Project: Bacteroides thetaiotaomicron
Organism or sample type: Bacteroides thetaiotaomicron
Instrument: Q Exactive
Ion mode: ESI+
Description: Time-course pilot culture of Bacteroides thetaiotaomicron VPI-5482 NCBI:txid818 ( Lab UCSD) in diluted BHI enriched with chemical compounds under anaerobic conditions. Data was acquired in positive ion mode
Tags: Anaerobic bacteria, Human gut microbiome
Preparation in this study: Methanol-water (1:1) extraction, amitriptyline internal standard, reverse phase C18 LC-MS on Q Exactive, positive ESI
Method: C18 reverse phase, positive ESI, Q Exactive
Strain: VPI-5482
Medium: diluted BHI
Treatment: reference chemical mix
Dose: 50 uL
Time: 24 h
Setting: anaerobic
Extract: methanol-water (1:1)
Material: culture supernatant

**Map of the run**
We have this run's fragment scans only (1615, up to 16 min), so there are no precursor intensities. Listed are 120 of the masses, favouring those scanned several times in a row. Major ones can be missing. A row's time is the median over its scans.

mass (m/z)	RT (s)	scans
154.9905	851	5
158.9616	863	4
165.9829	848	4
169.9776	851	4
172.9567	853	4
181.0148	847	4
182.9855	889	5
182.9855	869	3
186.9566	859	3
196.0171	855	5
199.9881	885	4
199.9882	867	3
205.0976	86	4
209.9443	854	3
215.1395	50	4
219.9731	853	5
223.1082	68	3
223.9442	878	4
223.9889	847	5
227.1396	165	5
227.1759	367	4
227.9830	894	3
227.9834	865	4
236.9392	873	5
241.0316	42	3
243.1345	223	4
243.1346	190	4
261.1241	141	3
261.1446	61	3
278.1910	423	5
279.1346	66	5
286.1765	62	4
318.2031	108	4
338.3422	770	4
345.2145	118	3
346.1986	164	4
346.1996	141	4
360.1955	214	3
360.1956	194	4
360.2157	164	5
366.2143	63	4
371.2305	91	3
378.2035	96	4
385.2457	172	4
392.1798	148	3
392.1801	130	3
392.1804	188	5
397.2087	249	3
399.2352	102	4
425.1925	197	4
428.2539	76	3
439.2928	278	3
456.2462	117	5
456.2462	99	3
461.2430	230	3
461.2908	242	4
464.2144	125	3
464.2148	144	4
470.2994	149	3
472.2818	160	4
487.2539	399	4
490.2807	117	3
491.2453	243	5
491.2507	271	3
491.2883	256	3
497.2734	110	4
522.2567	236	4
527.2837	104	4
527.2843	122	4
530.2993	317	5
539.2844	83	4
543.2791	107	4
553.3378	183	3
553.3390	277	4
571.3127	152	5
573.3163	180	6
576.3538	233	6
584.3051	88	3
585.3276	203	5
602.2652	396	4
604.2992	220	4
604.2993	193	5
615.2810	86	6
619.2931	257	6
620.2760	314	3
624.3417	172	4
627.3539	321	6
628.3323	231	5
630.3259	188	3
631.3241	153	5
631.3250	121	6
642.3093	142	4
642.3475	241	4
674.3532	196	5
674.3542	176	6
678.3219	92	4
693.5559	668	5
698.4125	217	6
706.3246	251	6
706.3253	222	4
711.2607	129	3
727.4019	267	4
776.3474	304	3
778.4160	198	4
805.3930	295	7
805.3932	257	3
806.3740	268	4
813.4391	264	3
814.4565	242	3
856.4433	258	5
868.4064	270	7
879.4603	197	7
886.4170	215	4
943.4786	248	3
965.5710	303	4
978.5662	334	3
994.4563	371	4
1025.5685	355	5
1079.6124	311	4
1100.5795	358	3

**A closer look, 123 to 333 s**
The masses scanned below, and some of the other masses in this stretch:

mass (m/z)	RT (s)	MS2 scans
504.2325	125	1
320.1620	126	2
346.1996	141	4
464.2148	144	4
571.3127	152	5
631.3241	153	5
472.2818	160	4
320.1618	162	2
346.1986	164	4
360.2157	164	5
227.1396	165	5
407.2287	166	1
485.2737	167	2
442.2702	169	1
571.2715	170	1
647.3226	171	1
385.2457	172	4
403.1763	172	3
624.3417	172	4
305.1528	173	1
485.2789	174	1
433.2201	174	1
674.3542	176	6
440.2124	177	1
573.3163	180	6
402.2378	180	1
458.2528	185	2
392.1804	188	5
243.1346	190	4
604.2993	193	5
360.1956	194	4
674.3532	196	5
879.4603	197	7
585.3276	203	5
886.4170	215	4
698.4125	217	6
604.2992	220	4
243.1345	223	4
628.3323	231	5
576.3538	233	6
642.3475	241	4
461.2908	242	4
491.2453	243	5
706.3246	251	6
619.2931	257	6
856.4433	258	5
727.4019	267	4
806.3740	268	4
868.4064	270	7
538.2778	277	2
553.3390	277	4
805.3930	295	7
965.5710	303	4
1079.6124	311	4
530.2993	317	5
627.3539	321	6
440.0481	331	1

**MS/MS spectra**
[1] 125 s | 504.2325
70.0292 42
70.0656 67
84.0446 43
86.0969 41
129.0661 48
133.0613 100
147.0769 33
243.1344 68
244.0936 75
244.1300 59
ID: Likely formula C20H33N5O10 ([M+H]+, ion C20H34N5O10+).
Annotated peaks: 70.0292 C3H4NO+ | 70.0656 C4H8N+ | 84.0446 C4H6NO+ | 86.0969 C5H12N+ | 129.0661 C5H9N2O2+ | 133.0613 C4H9N2O3+ | 147.0769 C5H11N2O3+ | 243.1344 C11H19N2O4+ | 244.0936 C9H14N3O5+ | 244.1300 C10H18N3O4+

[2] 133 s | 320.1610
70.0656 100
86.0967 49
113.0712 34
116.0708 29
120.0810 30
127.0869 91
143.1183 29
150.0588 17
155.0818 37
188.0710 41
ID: Tentative composition C16H22N3O4+.
Annotated peaks: 70.0656 C4H8N+ | 86.0967 C5H12N+ | 113.0712 C5H9N2O+ | 116.0708 C5H10NO2+ | 120.0810 C8H10N+ | 127.0869 C6H11N2O+ | 143.1183 C7H15N2O+ | 155.0818 C7H11N2O2+ | 188.0710 C11H10NO2+

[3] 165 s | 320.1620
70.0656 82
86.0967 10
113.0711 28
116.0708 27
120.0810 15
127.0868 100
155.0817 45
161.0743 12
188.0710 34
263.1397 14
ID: [M+H]+ of C16H21N3O4; a weak lead is Gly-Phe-Pro, NCC(=O)NC(Cc1ccccc1)C(=O)N1CCCC1C(=O)O or something close to it.
Structure candidates for C16H21N3O4 [M+H]+, most likely first: Gly-Phe-Pro, NCC(=O)NC(Cc1ccccc1)C(=O)N1CCCC1C(=O)O 34% | Gly-Pro-Phe, NCC(=O)N1CCCC1C(=O)NC(Cc1ccccc1)C(=O)O 15% | something else 51%
Annotated peaks: 70.0656 C4H8N+ | 86.0967 C5H12N+ | 113.0711 C5H9N2O+ | 116.0708 C5H10NO2+ | 120.0810 C8H10N+ | 127.0868 C6H11N2O+ | 155.0817 C7H11N2O2+ | 188.0710 C11H10NO2+ | 263.1397 C14H19N2O3+

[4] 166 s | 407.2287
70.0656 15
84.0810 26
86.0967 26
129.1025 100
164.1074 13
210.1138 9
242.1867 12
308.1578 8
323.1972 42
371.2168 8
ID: Likely formula C18H32N4O5 ([M+Na]+, ion C18H32N4NaO5+). This scan alone may not settle the call.
Annotated peaks: 70.0656 C4H8N+ | 84.0810 C5H10N+ | 86.0967 C5H12N+ | 129.1025 C6H13N2O+ | 164.1074 C10H14NO+ | 210.1138 C11H16NO3+ | 242.1867 C12H24N3O2+ | 308.1578 C13H23N3NaO4+ | 323.1972 C17H27N2O4+

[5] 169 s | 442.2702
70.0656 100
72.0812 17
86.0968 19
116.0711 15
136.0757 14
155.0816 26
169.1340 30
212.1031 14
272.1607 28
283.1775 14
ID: Fragments with one fitting formula: 169.1340 C9H17N2O+, 155.0816 C7H11N2O2+, 136.0757 C8H10NO+, 116.0711 C5H10NO2+, 86.0968 C5H12N+, 72.0812 C4H10N+, 70.0656 C4H8N+. Possible markers: 86.0968 (leucine or isoleucine immonium), 70.0656 (proline immonium).

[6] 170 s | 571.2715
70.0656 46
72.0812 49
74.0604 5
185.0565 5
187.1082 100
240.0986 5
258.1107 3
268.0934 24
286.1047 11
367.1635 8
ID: Tentative composition C24H39N6O10+.
Annotated peaks: 70.0656 C4H8N+ | 72.0812 C4H10N+ | 74.0604 C3H8NO+ | 187.1082 C8H15N2O3+ | 240.0986 C10H14N3O4+ | 268.0934 C11H14N3O5+ | 286.1047 C11H16N3O6+

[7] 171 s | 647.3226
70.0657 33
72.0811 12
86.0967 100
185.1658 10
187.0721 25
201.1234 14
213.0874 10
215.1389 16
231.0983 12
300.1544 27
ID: Fragments with one fitting formula: 86.0967 C5H12N+, 72.0811 C4H10N+, 70.0657 C4H8N+. Possible markers: 86.0967 (leucine or isoleucine immonium), 70.0657 (proline immonium).

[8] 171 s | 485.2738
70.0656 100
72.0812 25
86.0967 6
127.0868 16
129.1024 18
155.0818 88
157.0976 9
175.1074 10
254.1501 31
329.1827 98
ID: Likely formula C21H36N6O7 ([M+H]+, ion C21H37N6O7+). Likely class: Polypeptides. This scan alone may not settle the call.
Annotated peaks: 70.0656 C4H8N+ | 72.0812 C4H10N+ | 86.0967 C5H12N+ | 127.0868 C6H11N2O+ | 129.1024 C6H13N2O+ | 155.0818 C7H11N2O2+ | 157.0976 C7H13N2O2+ | 175.1074 C7H15N2O3+ | 254.1501 C12H20N3O3+ | 329.1827 C14H25N4O5+

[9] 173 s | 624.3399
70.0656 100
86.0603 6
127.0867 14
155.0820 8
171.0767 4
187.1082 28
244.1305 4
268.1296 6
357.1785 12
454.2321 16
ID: Fragments with one fitting formula: 155.0820 C7H11N2O2+, 127.0867 C6H11N2O+, 86.0603 C4H8NO+, 70.0656 C4H8N+. Possible markers: 70.0656 (proline immonium).

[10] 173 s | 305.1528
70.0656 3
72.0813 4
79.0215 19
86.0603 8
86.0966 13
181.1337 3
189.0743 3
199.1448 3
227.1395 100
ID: Fragments with one fitting formula: 86.0966 C5H12N+, 86.0603 C4H8NO+. Formula candidates: C13H25N2O4S+, score 0.21.

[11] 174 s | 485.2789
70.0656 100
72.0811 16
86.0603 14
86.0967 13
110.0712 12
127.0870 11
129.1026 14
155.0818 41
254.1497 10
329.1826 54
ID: Fragments with one fitting formula: 155.0818 C7H11N2O2+, 129.1026 C6H13N2O+, 127.0870 C6H11N2O+, 110.0712 C5H8N3+, 86.0967 C5H12N+, 86.0603 C4H8NO+, 72.0811 C4H10N+, 70.0656 C4H8N+. Possible markers: 70.0656 (proline immonium).

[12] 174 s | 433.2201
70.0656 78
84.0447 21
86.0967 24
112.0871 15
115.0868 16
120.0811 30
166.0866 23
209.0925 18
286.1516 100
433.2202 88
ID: Likely formula C20H28N6O5 ([M+H]+, ion C20H29N6O5+).
Structure candidates, most likely first: N=C(N)NCCCC(NC(=O)C1CCC(=O)N1)C(=O)NC(Cc1ccccc1)C(=O)O as [M+H]+ (in silico) 16% | Glu-Arg-Phe, NC(N)=NCCCC(NC(=O)C(N)CCC(=O)O)C(=O)NC(Cc1ccccc1)C(=O)O as [M+H-H2O]+ 5% | something else 79%
Annotated peaks: 70.0656 C4H8N+ | 84.0447 C4H6NO+ | 86.0967 C5H12N+ | 112.0871 C5H10N3+ | 115.0868 C5H11N2O+ | 120.0811 C8H10N+ | 166.0866 C9H12NO2+ | 209.0925 C10H13N2O3+ | 286.1516 C11H20N5O4+ | 433.2202 precursor

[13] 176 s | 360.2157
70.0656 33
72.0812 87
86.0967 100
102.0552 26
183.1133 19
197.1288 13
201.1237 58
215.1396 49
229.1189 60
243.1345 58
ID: Fragments with one fitting formula: 102.0552 C4H8NO2+, 86.0967 C5H12N+, 72.0812 C4H10N+, 70.0656 C4H8N+. Possible markers: 86.0967 (leucine or isoleucine immonium), 70.0656 (proline immonium).

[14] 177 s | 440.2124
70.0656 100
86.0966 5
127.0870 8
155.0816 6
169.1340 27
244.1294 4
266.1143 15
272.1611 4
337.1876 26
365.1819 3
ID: Fragments with one fitting formula: 169.1340 C9H17N2O+, 155.0816 C7H11N2O2+, 127.0870 C6H11N2O+, 70.0656 C4H8N+. Possible markers: 70.0656 (proline immonium).

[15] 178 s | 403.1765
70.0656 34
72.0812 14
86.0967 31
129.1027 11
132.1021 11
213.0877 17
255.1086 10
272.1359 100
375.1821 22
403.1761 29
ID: Tentative composition C15H27N6O5S+.
Structure candidates for C15H28N6O6S [M+H-H2O]+, most likely first: Arg-Asp-Met, CSCCC(NC(=O)C(CC(=O)O)NC(=O)C(N)CCCN=C(N)N)C(=O)O 47% | something else 53%
Annotated peaks: 70.0656 C4H8N+ | 72.0812 C4H10N+ | 86.0967 C5H12N+ | 129.1027 C6H13N2O+ | 132.1021 C6H14NO2+ | 213.0877 C9H13N2O4+ | 255.1086 C10H15N4O4+ | 272.1359 C10H18N5O4+ | 375.1821 C14H27N6O4S+ | 403.1761 precursor

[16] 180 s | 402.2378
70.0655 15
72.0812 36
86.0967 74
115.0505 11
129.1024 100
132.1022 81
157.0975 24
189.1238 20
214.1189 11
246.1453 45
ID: Fragments with one fitting formula: 157.0975 C7H13N2O2+, 132.1022 C6H14NO2+, 129.1024 C6H13N2O+, 115.0505 C4H7N2O2+, 86.0967 C5H12N+, 72.0812 C4H10N+, 70.0655 C4H8N+. Possible markers: 86.0967 (leucine or isoleucine immonium).

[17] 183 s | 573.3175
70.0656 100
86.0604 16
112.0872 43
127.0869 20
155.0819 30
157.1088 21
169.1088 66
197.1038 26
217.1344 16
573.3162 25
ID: [M+H]+ of C27H40N8O6; a weak lead is NC(N)=NCCCC(N)C(=O)NCC(=O)N1CCCC1C(=O)NC(Cc1ccccc1)C(=O)N1CCCC1C(=O)O or something close to it.
Structure candidates for C27H40N8O6 [M+H]+, most likely first: NC(N)=NCCCC(N)C(=O)NCC(=O)N1CCCC1C(=O)NC(Cc1ccccc1)C(=O)N1CCCC1C(=O)O 42% | something else 58%
Annotated peaks: 70.0656 C4H8N+ | 86.0604 C4H8NO+ | 112.0872 C5H10N3+ | 127.0869 C6H11N2O+ | 155.0819 C7H11N2O2+ | 157.1088 C6H13N4O+ | 169.1088 C7H13N4O+ | 197.1038 C8H13N4O2+ | 217.1344 C13H17N2O+ | 573.3162 precursor

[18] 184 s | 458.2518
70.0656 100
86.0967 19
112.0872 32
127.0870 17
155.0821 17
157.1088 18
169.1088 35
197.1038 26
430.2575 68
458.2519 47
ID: Tentative composition C22H32N7O4+. Likely class: Carboxylic acids and derivatives.
Structure candidates for C22H31N7O4 [M+H]+, most likely first: N=C(N)NCCCC1NC(=O)CNC(=O)C2CCCN2C(=O)C(Cc2ccccc2)NC1=O (in silico) 8% | N=C(N)NCCCC1NC(=O)C(Cc2ccccc2)NC(=O)C2CCCN2C(=O)CNC1=O (in silico) 4% | something else 88%
Annotated peaks: 70.0656 C4H8N+ | 86.0967 C5H12N+ | 112.0872 C5H10N3+ | 127.0870 C6H11N2O+ | 155.0821 C7H11N2O2+ | 157.1088 C6H13N4O+ | 169.1088 C7H13N4O+ | 197.1038 C8H13N4O2+ | 430.2575 C21H32N7O3+ | 458.2519 precursor

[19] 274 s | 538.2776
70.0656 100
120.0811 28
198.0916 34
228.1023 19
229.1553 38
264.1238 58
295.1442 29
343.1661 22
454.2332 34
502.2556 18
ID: Likely formula C26H39N3O9 ([M+H]+, ion C26H40N3O9+). Likely class: Carboxylic acids and derivatives.
Structure candidates for C26H39N3O9 [M+H]+, most likely first: CCC(C)C(NC(=O)C1CCCN1C(=O)C(Cc1ccccc1)NCC(=O)C(O)C(O)C(O)CO)C(=O)O (in silico) 9% | CC(C)CC(NC(=O)C1CCCN1C(=O)C(Cc1ccccc1)NCC(=O)C(O)C(O)C(O)CO)C(=O)O (in silico) 7% | something else 84%
Annotated peaks: 70.0656 C4H8N+ | 120.0811 C8H10N+ | 198.0916 C13H12NO+ | 228.1023 C14H14NO2+ | 229.1553 C11H21N2O3+ | 264.1238 C14H18NO4+ | 295.1442 C18H19N2O2+ | 343.1661 C19H23N2O4+ | 454.2332 C25H32N3O5+ | 502.2556 C26H36N3O7+

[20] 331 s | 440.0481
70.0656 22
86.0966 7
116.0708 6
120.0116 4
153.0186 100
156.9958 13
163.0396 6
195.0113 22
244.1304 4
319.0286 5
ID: Level 4: C18H18NO8S2+.
Annotated peaks: 153.0186 C7H5O4+ | 156.9958 C6H5O3S+ | 163.0396 C9H7O3+ | 195.0113 C9H7O3S+ | 319.0286 C15H11O6S+

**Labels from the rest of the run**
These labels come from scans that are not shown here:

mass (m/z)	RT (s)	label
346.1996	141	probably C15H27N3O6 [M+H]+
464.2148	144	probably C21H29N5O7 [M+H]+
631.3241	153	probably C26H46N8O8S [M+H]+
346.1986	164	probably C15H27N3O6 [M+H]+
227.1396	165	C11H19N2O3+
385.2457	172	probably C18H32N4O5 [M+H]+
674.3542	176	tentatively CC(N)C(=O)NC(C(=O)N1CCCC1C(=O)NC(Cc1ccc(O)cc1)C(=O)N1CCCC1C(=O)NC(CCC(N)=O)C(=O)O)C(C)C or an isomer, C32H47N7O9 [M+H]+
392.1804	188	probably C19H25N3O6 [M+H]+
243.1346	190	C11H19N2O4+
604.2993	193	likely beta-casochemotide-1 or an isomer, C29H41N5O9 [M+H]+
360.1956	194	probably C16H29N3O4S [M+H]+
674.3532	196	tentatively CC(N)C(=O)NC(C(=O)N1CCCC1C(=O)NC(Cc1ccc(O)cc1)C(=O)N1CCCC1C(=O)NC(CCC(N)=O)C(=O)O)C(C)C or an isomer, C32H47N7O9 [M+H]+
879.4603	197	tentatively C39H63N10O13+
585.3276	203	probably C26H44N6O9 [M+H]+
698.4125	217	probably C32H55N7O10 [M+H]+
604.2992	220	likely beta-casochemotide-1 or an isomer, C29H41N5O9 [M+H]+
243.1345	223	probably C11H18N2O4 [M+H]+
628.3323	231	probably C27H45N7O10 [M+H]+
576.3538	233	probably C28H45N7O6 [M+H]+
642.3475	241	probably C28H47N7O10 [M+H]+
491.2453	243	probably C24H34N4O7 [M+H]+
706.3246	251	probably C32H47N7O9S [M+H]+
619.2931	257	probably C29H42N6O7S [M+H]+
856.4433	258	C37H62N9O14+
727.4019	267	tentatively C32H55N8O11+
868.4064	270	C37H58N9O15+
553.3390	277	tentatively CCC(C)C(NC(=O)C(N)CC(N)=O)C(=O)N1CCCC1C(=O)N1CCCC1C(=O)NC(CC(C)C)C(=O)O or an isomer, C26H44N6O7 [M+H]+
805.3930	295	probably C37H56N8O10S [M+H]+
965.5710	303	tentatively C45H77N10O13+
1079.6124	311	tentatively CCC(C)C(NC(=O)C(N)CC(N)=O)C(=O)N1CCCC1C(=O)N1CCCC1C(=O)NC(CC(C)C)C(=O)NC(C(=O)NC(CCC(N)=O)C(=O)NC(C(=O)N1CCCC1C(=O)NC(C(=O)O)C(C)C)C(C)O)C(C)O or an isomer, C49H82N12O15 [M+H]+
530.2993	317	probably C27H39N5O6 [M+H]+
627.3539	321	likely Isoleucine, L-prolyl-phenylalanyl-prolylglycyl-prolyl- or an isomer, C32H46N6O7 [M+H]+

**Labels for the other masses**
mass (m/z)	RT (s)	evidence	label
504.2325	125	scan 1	probably C20H33N5O10 [M+H]+
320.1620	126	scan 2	tentatively C16H22N3O4+
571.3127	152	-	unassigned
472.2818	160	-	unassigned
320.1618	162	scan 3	tentatively Gly-Phe-Pro or an isomer, C16H21N3O4 [M+H]+
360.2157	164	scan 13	unassigned
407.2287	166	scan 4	probably C18H32N4O5 [M+Na]+
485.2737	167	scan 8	probably C21H36N6O7 [M+H]+
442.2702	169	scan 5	unassigned
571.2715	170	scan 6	tentatively C24H39N6O10+
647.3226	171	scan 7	unassigned
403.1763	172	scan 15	tentatively C15H27N6O5S+
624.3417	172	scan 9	unassigned
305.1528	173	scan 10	unassigned
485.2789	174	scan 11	unassigned
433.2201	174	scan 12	probably C20H28N6O5 [M+H]+
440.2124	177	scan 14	unassigned
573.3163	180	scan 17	tentatively NC(N)=NCCCC(N)C(=O)NCC(=O)N1CCCC1C(=O)NC(Cc1ccccc1)C(=O)N1CCCC1C(=O)O or an isomer, C27H40N8O6 [M+H]+
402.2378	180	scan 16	unassigned
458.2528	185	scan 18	tentatively C22H32N7O4+
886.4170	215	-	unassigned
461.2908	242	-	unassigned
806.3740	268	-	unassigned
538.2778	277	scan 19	probably C26H39N3O9 [M+H]+
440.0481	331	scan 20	C18H18NO8S2+